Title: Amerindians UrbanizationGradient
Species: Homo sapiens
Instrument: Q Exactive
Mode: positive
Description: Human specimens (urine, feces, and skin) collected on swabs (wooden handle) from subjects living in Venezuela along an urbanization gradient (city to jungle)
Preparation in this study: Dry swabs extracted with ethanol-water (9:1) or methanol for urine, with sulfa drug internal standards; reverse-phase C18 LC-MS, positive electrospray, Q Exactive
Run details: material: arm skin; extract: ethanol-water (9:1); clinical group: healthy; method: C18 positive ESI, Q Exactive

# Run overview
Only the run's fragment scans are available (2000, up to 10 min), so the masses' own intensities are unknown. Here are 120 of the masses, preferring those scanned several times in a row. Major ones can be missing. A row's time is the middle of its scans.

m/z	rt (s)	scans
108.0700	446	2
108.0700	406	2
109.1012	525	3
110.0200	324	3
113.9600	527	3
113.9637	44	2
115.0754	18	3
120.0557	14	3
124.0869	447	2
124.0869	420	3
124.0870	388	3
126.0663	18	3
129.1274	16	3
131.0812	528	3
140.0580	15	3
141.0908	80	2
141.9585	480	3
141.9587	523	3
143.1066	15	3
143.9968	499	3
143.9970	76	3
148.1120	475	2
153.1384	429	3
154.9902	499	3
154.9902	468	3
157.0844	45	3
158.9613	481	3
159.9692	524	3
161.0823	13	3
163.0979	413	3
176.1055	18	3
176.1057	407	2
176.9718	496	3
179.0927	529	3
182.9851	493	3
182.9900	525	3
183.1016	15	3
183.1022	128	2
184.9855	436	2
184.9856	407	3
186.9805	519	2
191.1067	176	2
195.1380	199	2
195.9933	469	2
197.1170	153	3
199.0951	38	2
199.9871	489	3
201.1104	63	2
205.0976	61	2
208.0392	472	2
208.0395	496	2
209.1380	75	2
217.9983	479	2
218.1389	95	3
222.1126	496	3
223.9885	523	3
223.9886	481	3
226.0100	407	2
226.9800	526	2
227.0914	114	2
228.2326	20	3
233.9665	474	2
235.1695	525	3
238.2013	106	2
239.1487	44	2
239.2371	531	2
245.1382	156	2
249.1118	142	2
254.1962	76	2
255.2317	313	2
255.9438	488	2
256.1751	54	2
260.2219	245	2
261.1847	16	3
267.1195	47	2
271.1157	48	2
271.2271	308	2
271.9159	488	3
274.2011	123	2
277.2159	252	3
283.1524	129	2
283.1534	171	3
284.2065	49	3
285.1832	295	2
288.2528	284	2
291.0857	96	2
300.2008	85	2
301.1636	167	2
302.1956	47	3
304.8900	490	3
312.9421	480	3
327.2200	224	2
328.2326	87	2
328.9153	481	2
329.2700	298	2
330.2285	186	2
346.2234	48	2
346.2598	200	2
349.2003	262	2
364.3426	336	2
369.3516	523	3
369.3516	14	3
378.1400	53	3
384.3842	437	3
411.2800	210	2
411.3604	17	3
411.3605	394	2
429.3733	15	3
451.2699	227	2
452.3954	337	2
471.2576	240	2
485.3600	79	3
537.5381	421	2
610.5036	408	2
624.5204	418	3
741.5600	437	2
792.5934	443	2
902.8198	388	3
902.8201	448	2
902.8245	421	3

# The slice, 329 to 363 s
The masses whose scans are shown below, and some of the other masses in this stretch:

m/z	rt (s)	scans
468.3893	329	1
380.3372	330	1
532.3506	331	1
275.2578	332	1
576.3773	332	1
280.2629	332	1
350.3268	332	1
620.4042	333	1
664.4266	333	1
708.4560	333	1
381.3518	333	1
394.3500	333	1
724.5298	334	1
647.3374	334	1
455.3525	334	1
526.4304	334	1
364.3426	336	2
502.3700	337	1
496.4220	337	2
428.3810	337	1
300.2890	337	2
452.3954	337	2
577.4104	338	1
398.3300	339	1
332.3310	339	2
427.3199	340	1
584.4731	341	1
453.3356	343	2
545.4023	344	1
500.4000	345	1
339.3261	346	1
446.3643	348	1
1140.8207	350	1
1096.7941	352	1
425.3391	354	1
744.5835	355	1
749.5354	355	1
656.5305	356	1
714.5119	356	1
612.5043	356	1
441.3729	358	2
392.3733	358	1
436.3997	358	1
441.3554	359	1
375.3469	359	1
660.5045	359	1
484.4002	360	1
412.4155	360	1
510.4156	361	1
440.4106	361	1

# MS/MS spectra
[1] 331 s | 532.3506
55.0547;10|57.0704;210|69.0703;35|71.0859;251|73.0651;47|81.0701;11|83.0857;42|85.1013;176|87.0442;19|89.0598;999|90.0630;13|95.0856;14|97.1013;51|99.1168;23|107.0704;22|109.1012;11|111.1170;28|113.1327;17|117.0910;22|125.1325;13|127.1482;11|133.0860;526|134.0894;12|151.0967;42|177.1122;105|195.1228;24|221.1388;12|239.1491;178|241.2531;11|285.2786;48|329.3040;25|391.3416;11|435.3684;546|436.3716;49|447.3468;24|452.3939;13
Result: [M+NH4]+ of C24H50O9S; a weak lead is CCCCCCCCCCCCCCOCCOCCOCCOCCOCCOS(=O)(=O)O or something close to it. Estimated probability 0.69. Class: Organic sulfuric acids and derivatives.
Annotated peaks: m/z 435.3684 C24H51O6+ (H3NO3S lost); m/z 285.2786 C18H37O2+; m/z 239.1491 C10H23O6+; m/z 177.1122 C8H17O4+; m/z 151.0967 C6H15O4+; m/z 133.0860 C6H13O3+; m/z 97.1013 C7H13+; m/z 89.0598 C4H9O2+; m/z 85.1013 C6H13+; m/z 83.0857 C6H11+; m/z 73.0651 C4H9O+; m/z 71.0859 C5H11+; m/z 57.0704 C4H9+

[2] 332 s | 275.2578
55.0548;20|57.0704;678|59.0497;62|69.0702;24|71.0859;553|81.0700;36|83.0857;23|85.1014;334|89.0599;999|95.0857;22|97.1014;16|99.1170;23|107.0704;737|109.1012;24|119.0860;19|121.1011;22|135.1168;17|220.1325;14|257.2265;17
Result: Likely 2-(2-dodecoxyethoxy)ethanol, CCCCCCCCCCCCOCCOCCO or a close isomer (C16H34O3, [M+H]+). Estimated probability 0.77. Class: Organooxygen compounds.
Annotated peaks: m/z 107.0704 C4H11O3+; m/z 85.1014 C6H13+; m/z 71.0859 C5H11+; m/z 59.0497 C3H7O+; m/z 57.0704 C4H9+

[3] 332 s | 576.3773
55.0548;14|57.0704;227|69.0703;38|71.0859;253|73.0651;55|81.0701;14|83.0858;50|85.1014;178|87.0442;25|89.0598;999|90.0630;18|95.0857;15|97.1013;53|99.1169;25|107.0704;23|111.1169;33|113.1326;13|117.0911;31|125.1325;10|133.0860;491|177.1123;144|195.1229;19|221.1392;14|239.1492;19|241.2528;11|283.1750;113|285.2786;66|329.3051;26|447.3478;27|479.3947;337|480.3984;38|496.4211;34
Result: [M+NH4]+ of C26H54O10S; a weak lead is CCCCCCCCCCCCCCOCCOCCOCCOCCOCCOCCOS(=O)(=O)O or something close to it. Estimated probability 0.58. Class: Organic sulfuric acids and derivatives.
Annotated peaks: m/z 479.3947 C26H55O7+ (H3NO3S lost); m/z 285.2786 C18H37O2+; m/z 283.1750 C12H27O7+; m/z 177.1123 C8H17O4+; m/z 133.0860 C6H13O3+; m/z 97.1013 C7H13+; m/z 89.0598 C4H9O2+; m/z 85.1014 C6H13+; m/z 83.0858 C6H11+; m/z 73.0651 C4H9O+; m/z 71.0859 C5H11+; m/z 57.0704 C4H9+

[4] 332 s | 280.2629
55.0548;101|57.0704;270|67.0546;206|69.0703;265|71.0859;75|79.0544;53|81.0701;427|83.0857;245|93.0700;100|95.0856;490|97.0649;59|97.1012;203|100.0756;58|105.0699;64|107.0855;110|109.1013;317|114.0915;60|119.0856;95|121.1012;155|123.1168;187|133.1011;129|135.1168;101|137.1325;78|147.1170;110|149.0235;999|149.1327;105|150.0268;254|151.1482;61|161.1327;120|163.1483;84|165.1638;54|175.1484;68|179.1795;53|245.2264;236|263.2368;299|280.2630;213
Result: Composition C18H34NO+; not identified further. Estimated probability 0.96.
Annotated peaks: m/z 280.2630 C18H34NO+ (precursor); m/z 263.2368 C18H31O+ (NH3 lost); m/z 245.2264 C18H29+ (H2O + NH3 lost); m/z 179.1795 C13H23+; m/z 165.1638 C12H21+; m/z 163.1483 C12H19+; m/z 151.1482 C11H19+; m/z 149.1327 C11H17+; m/z 147.1170 C11H15+; m/z 137.1325 C10H17+; m/z 135.1168 C10H15+; m/z 133.1011 C10H13+; m/z 123.1168 C9H15+; m/z 119.0856 C9H11+; m/z 114.0915 C6H12NO+; m/z 109.1013 C8H13+; m/z 107.0855 C8H11+; m/z 105.0699 C8H9+; m/z 100.0756 C5H10NO+; m/z 97.1012 C7H13+; m/z 97.0649 C6H9O+; m/z 95.0856 C7H11+; m/z 93.0700 C7H9+; m/z 83.0857 C6H11+; m/z 81.0701 C6H9+; m/z 79.0544 C6H7+; m/z 71.0859 C5H11+; m/z 69.0703 C5H9+; m/z 67.0546 C5H7+; m/z 57.0704 C4H9+; m/z 55.0548 C4H7+

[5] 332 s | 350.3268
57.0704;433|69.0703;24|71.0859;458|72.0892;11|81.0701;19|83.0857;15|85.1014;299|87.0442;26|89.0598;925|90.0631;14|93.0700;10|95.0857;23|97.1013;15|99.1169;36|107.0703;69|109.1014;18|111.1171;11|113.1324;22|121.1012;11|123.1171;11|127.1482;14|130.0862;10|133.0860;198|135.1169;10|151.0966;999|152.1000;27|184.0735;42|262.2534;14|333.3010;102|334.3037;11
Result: [M+NH4]+ of C19H40O4; a weak lead is 2-[2-(2-tridecoxyethoxy)ethoxy]ethanol, CCCCCCCCCCCCCOCCOCCOCCO or something close to it. Estimated probability 0.59.
Annotated peaks: m/z 333.3010 C19H41O4+ (NH3 lost); m/z 151.0966 C6H15O4+; m/z 107.0703 C4H11O3+; m/z 85.1014 C6H13+; m/z 71.0859 C5H11+; m/z 57.0704 C4H9+

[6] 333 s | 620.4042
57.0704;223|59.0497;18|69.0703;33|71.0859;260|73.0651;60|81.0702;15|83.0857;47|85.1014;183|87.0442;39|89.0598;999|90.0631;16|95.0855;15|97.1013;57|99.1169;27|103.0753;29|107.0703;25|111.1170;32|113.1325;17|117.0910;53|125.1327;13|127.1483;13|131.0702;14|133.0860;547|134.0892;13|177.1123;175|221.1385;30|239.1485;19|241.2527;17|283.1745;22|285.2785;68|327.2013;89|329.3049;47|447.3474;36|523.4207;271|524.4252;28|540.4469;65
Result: Likely CCCCCCCCCCCCCCOCCOCCOCCOCCOCCOCCOCCOS(=O)(=O)O or a close isomer (C28H58O11S, [M+NH4]+). Estimated probability 0.70. Class: Organic sulfuric acids and derivatives.
Annotated peaks: m/z 523.4207 C28H59O8+ (H3NO3S lost); m/z 329.3049 C20H41O3+; m/z 327.2013 C14H31O8+; m/z 285.2785 C18H37O2+; m/z 177.1123 C8H17O4+; m/z 133.0860 C6H13O3+; m/z 117.0910 C6H13O2+; m/z 97.1013 C7H13+; m/z 89.0598 C4H9O2+; m/z 85.1014 C6H13+; m/z 83.0857 C6H11+; m/z 73.0651 C4H9O+; m/z 71.0859 C5H11+; m/z 57.0704 C4H9+

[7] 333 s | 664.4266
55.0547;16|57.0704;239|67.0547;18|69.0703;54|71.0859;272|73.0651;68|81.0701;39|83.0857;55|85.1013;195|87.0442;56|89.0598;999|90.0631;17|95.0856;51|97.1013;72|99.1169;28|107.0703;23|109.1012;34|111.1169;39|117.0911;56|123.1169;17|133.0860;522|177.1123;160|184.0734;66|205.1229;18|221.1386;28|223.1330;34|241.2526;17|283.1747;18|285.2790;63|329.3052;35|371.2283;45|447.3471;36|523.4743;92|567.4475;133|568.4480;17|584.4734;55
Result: Likely formula C30H62O12S ([M+NH4]+, ion C30H66NO12S+). Estimated probability 0.83.
Annotated peaks: m/z 567.4475 C30H63O9+ (H3NO3S lost); m/z 371.2283 C16H35O9+; m/z 285.2790 C18H37O2+; m/z 177.1123 C8H17O4+; m/z 133.0860 C6H13O3+; m/z 117.0911 C6H13O2+; m/z 97.1013 C7H13+; m/z 95.0856 C7H11+; m/z 89.0598 C4H9O2+; m/z 87.0442 C4H7O2+; m/z 85.1013 C6H13+; m/z 83.0857 C6H11+; m/z 73.0651 C4H9O+; m/z 71.0859 C5H11+; m/z 69.0703 C5H9+; m/z 57.0704 C4H9+
Possible structures for C30H62O12S [M+NH4]+ (probability): CCCCCCCCCCCCCCOCCOCCOCCOCCOCCOCCOCCOCCOS(=O)(=O)O: 0.44; none of these: 0.56

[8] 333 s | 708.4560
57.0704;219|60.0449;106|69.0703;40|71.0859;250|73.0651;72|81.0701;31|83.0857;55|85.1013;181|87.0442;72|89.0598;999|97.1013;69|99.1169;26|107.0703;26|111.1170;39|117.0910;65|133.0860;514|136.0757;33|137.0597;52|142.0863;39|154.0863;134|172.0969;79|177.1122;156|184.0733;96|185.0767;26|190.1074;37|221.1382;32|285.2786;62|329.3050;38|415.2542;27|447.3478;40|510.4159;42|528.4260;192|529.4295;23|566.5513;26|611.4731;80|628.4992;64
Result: [M+NH4]+ of C32H66O13S; a weak lead is CCCCCCCCCCCCCCOCCOCCOCCOCCOCCOCCOCCOCCOCCOS(=O)(=O)O or something close to it. Estimated probability 0.50. Class: Organic sulfuric acids and derivatives.
Annotated peaks: m/z 611.4731 C32H67O10+ (H3NO3S lost); m/z 528.4260 C30H58NO6+; m/z 510.4159 C30H56NO5+; m/z 285.2786 C18H37O2+; m/z 177.1122 C8H17O4+; m/z 172.0969 C8H14NO3+; m/z 154.0863 C8H12NO2+; m/z 137.0597 C8H9O2+; m/z 133.0860 C6H13O3+; m/z 117.0910 C6H13O2+; m/z 97.1013 C7H13+; m/z 89.0598 C4H9O2+; m/z 87.0442 C4H7O2+; m/z 85.1013 C6H13+; m/z 83.0857 C6H11+; m/z 73.0651 C4H9O+; m/z 71.0859 C5H11+; m/z 69.0703 C5H9+; m/z 57.0704 C4H9+

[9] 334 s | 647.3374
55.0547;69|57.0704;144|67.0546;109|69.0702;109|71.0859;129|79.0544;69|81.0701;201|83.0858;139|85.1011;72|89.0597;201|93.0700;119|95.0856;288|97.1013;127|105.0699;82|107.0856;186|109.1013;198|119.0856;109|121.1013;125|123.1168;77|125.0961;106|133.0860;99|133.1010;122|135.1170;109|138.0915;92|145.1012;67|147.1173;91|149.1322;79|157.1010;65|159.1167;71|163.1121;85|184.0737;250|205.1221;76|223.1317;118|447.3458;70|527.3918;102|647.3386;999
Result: Appears at about the same time as scan 6, and together they fit one molecule, C28H58O11S, as [M+NH4]+ there and [M+2Na-H]+ here. From this scan alone: By mass alone: 159.1167 C12H15+, 157.1010 C12H13+, 149.1322 C11H17+, 147.1173 C11H15+, 145.1012 C11H13+, 135.1170 C10H15+, 133.1010 C10H13+, 123.1168 C9H15+, 119.0856 C9H11+, 109.1013 C8H13+, 107.0856 C8H11+, 105.0699 C8H9+, 97.1013 C7H13+, 95.0856 C7H11+, 93.0700 C7H9+, 89.0597 C4H9O2+, 85.1011 C6H13+, 83.0858 C6H11+, 81.0701 C6H9+, 79.0544 C6H7+, 71.0859 C5H11+, 69.0702 C5H9+, 67.0546 C5H7+, 57.0704 C4H9+, 55.0547 C4H7+. Commonly read as 89.0597 (polyethylene glycol unit), though other structures fit. Formula: undetermined. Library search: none.

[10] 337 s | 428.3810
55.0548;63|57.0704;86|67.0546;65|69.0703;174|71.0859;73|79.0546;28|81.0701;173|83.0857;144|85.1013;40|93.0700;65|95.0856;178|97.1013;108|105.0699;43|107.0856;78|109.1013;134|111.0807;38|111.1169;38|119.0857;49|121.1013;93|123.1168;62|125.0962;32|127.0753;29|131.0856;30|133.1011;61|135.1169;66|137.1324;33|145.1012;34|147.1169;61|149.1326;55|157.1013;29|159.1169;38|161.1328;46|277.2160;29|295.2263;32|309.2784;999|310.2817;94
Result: By mass alone: 149.1326 C11H17+, 147.1169 C11H15+, 135.1169 C10H15+, 133.1011 C10H13+, 123.1168 C9H15+, 109.1013 C8H13+, 107.0856 C8H11+, 97.1013 C7H13+, 95.0856 C7H11+, 93.0700 C7H9+, 83.0857 C6H11+, 81.0701 C6H9+, 71.0859 C5H11+, 69.0703 C5H9+, 67.0546 C5H7+, 57.0704 C4H9+, 55.0548 C4H7+. Formula: undetermined. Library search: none.

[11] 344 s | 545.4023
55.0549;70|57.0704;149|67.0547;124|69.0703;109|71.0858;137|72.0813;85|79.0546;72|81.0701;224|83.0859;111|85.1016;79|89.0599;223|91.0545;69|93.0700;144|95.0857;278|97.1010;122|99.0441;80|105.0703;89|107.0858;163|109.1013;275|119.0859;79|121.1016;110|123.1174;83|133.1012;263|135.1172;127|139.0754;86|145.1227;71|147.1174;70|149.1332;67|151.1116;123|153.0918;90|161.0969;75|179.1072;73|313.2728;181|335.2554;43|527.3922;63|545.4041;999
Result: Likely formula C28H58O8 ([M+Na]+, ion C28H58NaO8+). Estimated probability 0.81. Class: Organooxygen compounds. Another ion of the same compound would help confirm this.
Annotated peaks: m/z 545.4041 C28H58NaO8+ (precursor); m/z 527.3922 C28H56NaO7+ (H2O lost); m/z 313.2728 C19H37O3+; m/z 179.1072 C11H15O2+; m/z 161.0969 C11H13O+; m/z 153.0918 C9H13O2+; m/z 151.1116 C10H15O+; m/z 149.1332 C11H17+; m/z 147.1174 C11H15+; m/z 145.1227 C8H17O2+; m/z 139.0754 C8H11O2+; m/z 135.1172 C10H15+; m/z 133.1012 C10H13+; m/z 123.1174 C9H15+; m/z 119.0859 C9H11+; m/z 109.1013 C8H13+; m/z 107.0858 C8H11+; m/z 105.0703 C8H9+; m/z 99.0441 C5H7O2+; m/z 97.1010 C7H13+; m/z 95.0857 C7H11+; m/z 93.0700 C7H9+; m/z 91.0545 C7H7+; m/z 85.1016 C6H13+; m/z 83.0859 C6H11+; m/z 81.0701 C6H9+; m/z 79.0546 C6H7+; m/z 71.0858 C5H11+; m/z 69.0703 C5H9+; m/z 67.0547 C5H7+; m/z 57.0704 C4H9+; m/z 55.0549 C4H7+

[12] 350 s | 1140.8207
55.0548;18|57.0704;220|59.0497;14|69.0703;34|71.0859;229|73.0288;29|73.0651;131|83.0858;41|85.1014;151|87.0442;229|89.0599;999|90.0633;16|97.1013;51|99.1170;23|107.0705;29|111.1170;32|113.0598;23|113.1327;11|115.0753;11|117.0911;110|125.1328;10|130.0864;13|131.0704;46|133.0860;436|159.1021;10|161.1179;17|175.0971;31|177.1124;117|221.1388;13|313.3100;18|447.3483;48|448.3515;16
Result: [M+NH4]+ of C56H114O21; a weak lead is Polyethylene glycol cetyl ether, CCCCCCCCCCCCCCCCOCCOCCOCCOCCOCCOCCOCCOCCOCCOCCOCCOCCOCCOCCOCCOCCOCCOCCOCCOCCO or something close to it. Estimated probability 0.50.
Annotated peaks: m/z 447.3483 C28H47O4+; m/z 177.1124 C8H17O4+; m/z 133.0860 C6H13O3+; m/z 131.0704 C6H11O3+; m/z 117.0911 C6H13O2+; m/z 97.1013 C7H13+; m/z 89.0599 C4H9O2+; m/z 87.0442 C4H7O2+; m/z 85.1014 C6H13+; m/z 83.0858 C6H11+; m/z 73.0651 C4H9O+; m/z 71.0859 C5H11+; m/z 57.0704 C4H9+
Possible structures for C56H114O21 [M+NH4]+ (probability): Polyethylene glycol cetyl ether, CCCCCCCCCCCCCCCCOCCOCCOCCOCCOCCOCCOCCOCCOCCOCCOCCOCCOCCOCCOCCOCCOCCOCCOCCOCCO: 0.37; none of these: 0.63

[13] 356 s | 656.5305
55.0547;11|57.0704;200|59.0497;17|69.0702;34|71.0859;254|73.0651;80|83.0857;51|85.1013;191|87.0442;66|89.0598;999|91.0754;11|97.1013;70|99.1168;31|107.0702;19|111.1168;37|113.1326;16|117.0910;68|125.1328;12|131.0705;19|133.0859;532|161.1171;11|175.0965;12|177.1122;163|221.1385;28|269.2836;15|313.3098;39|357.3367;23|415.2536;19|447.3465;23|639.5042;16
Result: Likely CCCCCCCCCCCCCCCCOCCOCCOCCOCCOCCOCCOCCOCCOCCO or a close isomer (C34H70O10, [M+NH4]+). Estimated probability 0.71. Class: Organooxygen compounds.
Annotated peaks: m/z 117.0910 C6H13O2+; m/z 97.1013 C7H13+; m/z 87.0442 C4H7O2+; m/z 85.1013 C6H13+; m/z 83.0857 C6H11+; m/z 73.0651 C4H9O+; m/z 71.0859 C5H11+; m/z 57.0704 C4H9+

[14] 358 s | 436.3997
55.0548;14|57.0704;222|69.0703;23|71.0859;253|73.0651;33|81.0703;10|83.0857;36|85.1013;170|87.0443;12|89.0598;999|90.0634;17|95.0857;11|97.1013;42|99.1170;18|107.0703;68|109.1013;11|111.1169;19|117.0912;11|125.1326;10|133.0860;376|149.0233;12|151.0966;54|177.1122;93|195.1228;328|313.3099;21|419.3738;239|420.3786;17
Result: Likely 2-[2-[2-(2-hexadecoxyethoxy)ethoxy]ethoxy]ethanol, CCCCCCCCCCCCCCCCOCCOCCOCCOCCO or a close isomer (C24H50O5, [M+NH4]+). Estimated probability 0.71. Class: Organooxygen compounds.
Annotated peaks: m/z 419.3738 C24H51O5+ (NH3 lost); m/z 195.1228 C8H19O5+; m/z 151.0966 C6H15O4+; m/z 107.0703 C4H11O3+; m/z 97.1013 C7H13+; m/z 85.1013 C6H13+; m/z 71.0859 C5H11+; m/z 57.0704 C4H9+

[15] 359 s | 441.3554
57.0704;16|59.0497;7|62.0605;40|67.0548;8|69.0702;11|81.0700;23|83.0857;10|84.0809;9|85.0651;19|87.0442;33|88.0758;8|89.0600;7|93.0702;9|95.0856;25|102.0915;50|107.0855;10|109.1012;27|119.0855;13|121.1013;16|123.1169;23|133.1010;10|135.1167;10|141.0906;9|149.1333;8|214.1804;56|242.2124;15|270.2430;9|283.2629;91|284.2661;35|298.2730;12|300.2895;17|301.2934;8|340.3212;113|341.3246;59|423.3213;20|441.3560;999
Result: Elutes with scan 14, and together they fit one molecule, C24H50O5, as [M+NH4]+ there and [M+Na]+ here. That would make the ion C24H50NaO5+.

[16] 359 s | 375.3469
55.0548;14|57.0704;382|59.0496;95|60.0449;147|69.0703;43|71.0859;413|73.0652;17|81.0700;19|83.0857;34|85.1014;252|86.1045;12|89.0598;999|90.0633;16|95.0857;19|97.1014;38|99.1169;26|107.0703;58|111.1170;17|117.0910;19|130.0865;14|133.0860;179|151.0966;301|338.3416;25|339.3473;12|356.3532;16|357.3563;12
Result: [M+H]+ of C22H46O4; a weak lead is 1-[2-[2-(2-butoxyethoxy)ethoxy]ethoxy]dodecane, CCCCCCCCCCCCOCCOCCOCCOCCCC or something close to it. Estimated probability 0.61. Class: Organooxygen compounds.
Annotated peaks: m/z 151.0966 C6H15O4+; m/z 107.0703 C4H11O3+; m/z 85.1014 C6H13+; m/z 71.0859 C5H11+; m/z 69.0703 C5H9+; m/z 59.0496 C3H7O+; m/z 57.0704 C4H9+

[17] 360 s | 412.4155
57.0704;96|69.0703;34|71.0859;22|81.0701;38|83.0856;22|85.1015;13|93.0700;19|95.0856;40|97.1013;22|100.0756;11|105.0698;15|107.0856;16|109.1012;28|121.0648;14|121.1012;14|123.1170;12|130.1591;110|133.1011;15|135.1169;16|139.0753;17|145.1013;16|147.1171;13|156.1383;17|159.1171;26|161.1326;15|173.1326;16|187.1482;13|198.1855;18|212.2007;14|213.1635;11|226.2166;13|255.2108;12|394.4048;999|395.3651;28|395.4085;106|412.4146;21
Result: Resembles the [M+H]+ spectrum of 3-hydroxyoctadecanoyl amylamine (CCCCCCCCCCCCCCCC(O)CC(=O)NCCCCC, m/z 370.3680); the precursor differs by +C3H6. (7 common, 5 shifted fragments) Likely C26H53NO2, observed as [M+H]+. Treat the relationship as a lead only.
Annotated peaks: m/z 412.4146 C26H54NO2+ (precursor); m/z 394.4048 C26H52NO+ (H2O lost); m/z 226.2166 C14H28NO+; m/z 212.2007 C13H26NO+; m/z 198.1855 C12H24NO+; m/z 156.1383 C9H18NO+; m/z 135.1169 C10H15+; m/z 130.1591 C8H20N+; m/z 123.1170 C9H15+; m/z 109.1012 C8H13+; m/z 97.1013 C7H13+; m/z 95.0856 C7H11+; m/z 85.1015 C6H13+; m/z 83.0856 C6H11+; m/z 81.0701 C6H9+; m/z 71.0859 C5H11+; m/z 69.0703 C5H9+; m/z 57.0704 C4H9+

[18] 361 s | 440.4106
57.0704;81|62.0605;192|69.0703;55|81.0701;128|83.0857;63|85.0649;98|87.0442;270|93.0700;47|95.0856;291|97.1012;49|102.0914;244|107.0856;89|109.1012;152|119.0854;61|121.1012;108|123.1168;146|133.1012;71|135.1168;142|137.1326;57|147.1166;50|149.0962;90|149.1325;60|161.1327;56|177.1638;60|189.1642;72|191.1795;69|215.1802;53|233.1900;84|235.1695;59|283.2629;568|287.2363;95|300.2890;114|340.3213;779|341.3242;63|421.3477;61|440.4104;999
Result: Ion formula probably C27H54NO3+. Estimated probability 0.88.
Annotated peaks: m/z 440.4104 C27H54NO3+ (precursor); m/z 340.3213 C21H42NO2+; m/z 300.2890 C18H38NO2+; m/z 283.2629 C18H35O2+; m/z 235.1695 C15H23O2+; m/z 233.1900 C16H25O+; m/z 215.1802 C16H23+; m/z 191.1795 C14H23+; m/z 189.1642 C14H21+; m/z 177.1638 C13H21+; m/z 161.1327 C12H17+; m/z 149.1325 C11H17+; m/z 149.0962 C10H13O+; m/z 147.1166 C11H15+; m/z 137.1326 C10H17+; m/z 135.1168 C10H15+; m/z 133.1012 C10H13+; m/z 123.1168 C9H15+; m/z 119.0854 C9H11+; m/z 109.1012 C8H13+; m/z 107.0856 C8H11+; m/z 97.1012 C7H13+; m/z 95.0856 C7H11+; m/z 93.0700 C7H9+; m/z 87.0442 C4H7O2+; m/z 85.0649 C5H9O+; m/z 83.0857 C6H11+; m/z 81.0701 C6H9+; m/z 69.0703 C5H9+; m/z 57.0704 C4H9+

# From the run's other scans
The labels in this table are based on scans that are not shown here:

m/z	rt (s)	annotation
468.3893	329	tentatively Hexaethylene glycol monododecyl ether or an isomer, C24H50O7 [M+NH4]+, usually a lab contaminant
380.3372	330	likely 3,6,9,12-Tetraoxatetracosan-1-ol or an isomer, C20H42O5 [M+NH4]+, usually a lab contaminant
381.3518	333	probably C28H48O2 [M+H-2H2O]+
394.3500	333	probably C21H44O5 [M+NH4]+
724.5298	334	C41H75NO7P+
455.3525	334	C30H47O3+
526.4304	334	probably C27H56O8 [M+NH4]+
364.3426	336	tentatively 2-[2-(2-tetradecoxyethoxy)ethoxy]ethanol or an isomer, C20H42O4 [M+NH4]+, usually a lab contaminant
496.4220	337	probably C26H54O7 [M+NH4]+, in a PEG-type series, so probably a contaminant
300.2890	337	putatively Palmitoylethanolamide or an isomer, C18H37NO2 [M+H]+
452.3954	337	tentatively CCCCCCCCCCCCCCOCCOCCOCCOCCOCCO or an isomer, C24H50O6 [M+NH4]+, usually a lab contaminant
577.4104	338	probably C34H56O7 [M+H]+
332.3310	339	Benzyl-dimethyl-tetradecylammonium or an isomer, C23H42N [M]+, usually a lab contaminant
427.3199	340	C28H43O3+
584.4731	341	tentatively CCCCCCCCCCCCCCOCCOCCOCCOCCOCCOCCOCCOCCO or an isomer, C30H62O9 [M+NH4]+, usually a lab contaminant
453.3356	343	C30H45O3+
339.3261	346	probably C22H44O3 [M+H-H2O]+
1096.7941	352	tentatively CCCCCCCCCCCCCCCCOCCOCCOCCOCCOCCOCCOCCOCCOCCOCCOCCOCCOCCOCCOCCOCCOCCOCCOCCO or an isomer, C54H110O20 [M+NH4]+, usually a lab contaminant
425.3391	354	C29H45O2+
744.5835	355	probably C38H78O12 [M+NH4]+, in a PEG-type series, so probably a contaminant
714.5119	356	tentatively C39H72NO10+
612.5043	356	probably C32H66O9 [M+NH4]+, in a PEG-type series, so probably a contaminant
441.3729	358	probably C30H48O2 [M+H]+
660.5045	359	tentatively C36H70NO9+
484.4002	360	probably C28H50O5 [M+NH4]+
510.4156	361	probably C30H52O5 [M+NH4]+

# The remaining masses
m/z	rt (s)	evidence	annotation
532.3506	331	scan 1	tentatively CCCCCCCCCCCCCCOCCOCCOCCOCCOCCOS(=O)(=O)O or an isomer, C24H50O9S [M+NH4]+, usually a lab contaminant
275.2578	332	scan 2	likely 2-(2-dodecoxyethoxy)ethanol or an isomer, C16H34O3 [M+H]+, usually a lab contaminant
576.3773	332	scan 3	tentatively CCCCCCCCCCCCCCOCCOCCOCCOCCOCCOCCOS(=O)(=O)O or an isomer, C26H54O10S [M+NH4]+, usually a lab contaminant
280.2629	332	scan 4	C18H34NO+
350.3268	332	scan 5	tentatively 2-[2-(2-tridecoxyethoxy)ethoxy]ethanol or an isomer, C19H40O4 [M+NH4]+, usually a lab contaminant
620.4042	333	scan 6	likely CCCCCCCCCCCCCCOCCOCCOCCOCCOCCOCCOCCOS(=O)(=O)O or an isomer, C28H58O11S [M+NH4]+, usually a lab contaminant
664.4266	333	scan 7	probably C30H62O12S [M+NH4]+, in a PEG-type series, so probably a contaminant
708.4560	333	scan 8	tentatively CCCCCCCCCCCCCCOCCOCCOCCOCCOCCOCCOCCOCCOCCOS(=O)(=O)O or an isomer, C32H66O13S [M+NH4]+, usually a lab contaminant
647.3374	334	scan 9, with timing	probably [M+2Na-H]+ of the molecule that gives 620.4042 (C28H58O11S), usually a lab contaminant
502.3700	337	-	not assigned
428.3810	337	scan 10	not assigned
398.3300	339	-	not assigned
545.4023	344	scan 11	probably C28H58O8 [M+Na]+
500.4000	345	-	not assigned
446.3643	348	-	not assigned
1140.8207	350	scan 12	tentatively Polyethylene glycol cetyl ether or an isomer, C56H114O21 [M+NH4]+, usually a lab contaminant
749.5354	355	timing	probably [M+Na]+ of the molecule that gives 744.5835 (C38H78O12), in a PEG-type series, so probably a contaminant
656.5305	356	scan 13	likely CCCCCCCCCCCCCCCCOCCOCCOCCOCCOCCOCCOCCOCCOCCO or an isomer, C34H70O10 [M+NH4]+, usually a lab contaminant
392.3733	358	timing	probably [M+NH4]+ of the molecule that gives 375.3469 (C22H46O4), usually a lab contaminant
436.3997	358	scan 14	likely 2-[2-[2-(2-hexadecoxyethoxy)ethoxy]ethoxy]ethanol or an isomer, C24H50O5 [M+NH4]+, usually a lab contaminant
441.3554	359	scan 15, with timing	probably [M+Na]+ of the molecule that gives 436.3997 (C24H50O5), usually a lab contaminant
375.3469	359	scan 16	tentatively 1-[2-[2-(2-butoxyethoxy)ethoxy]ethoxy]dodecane or an isomer, C22H46O4 [M+H]+, usually a lab contaminant
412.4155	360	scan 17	probably C26H53NO2 [M+H]+
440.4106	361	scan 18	tentatively C27H54NO3+

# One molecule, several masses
- At 333 s, 2 masses probably come from one molecule, likely CCCCCCCCCCCCCCOCCOCCOCCOCCOCCOCCOCCOS(=O)(=O)O or an isomer (C28H58O11S), usually a lab contaminant: 620.4042 [M+NH4]+ and 647.3374 [M+2Na-H]+.
- At 355 s, 2 masses probably come from one molecule, C38H78O12, in a PEG-type series, so probably a contaminant: 744.5835 [M+NH4]+ and 749.5354 [M+Na]+.
- At 358 s, 2 masses probably come from one molecule, likely 2-[2-[2-(2-hexadecoxyethoxy)ethoxy]ethoxy]ethanol or an isomer (C24H50O5), usually a lab contaminant: 436.3997 [M+NH4]+ and 441.3554 [M+Na]+.
- At 359 s, 2 masses probably come from one molecule, tentatively 1-[2-[2-(2-butoxyethoxy)ethoxy]ethoxy]dodecane or an isomer (C22H46O4), usually a lab contaminant: 375.3469 [M+H]+ and 392.3733 [M+NH4]+.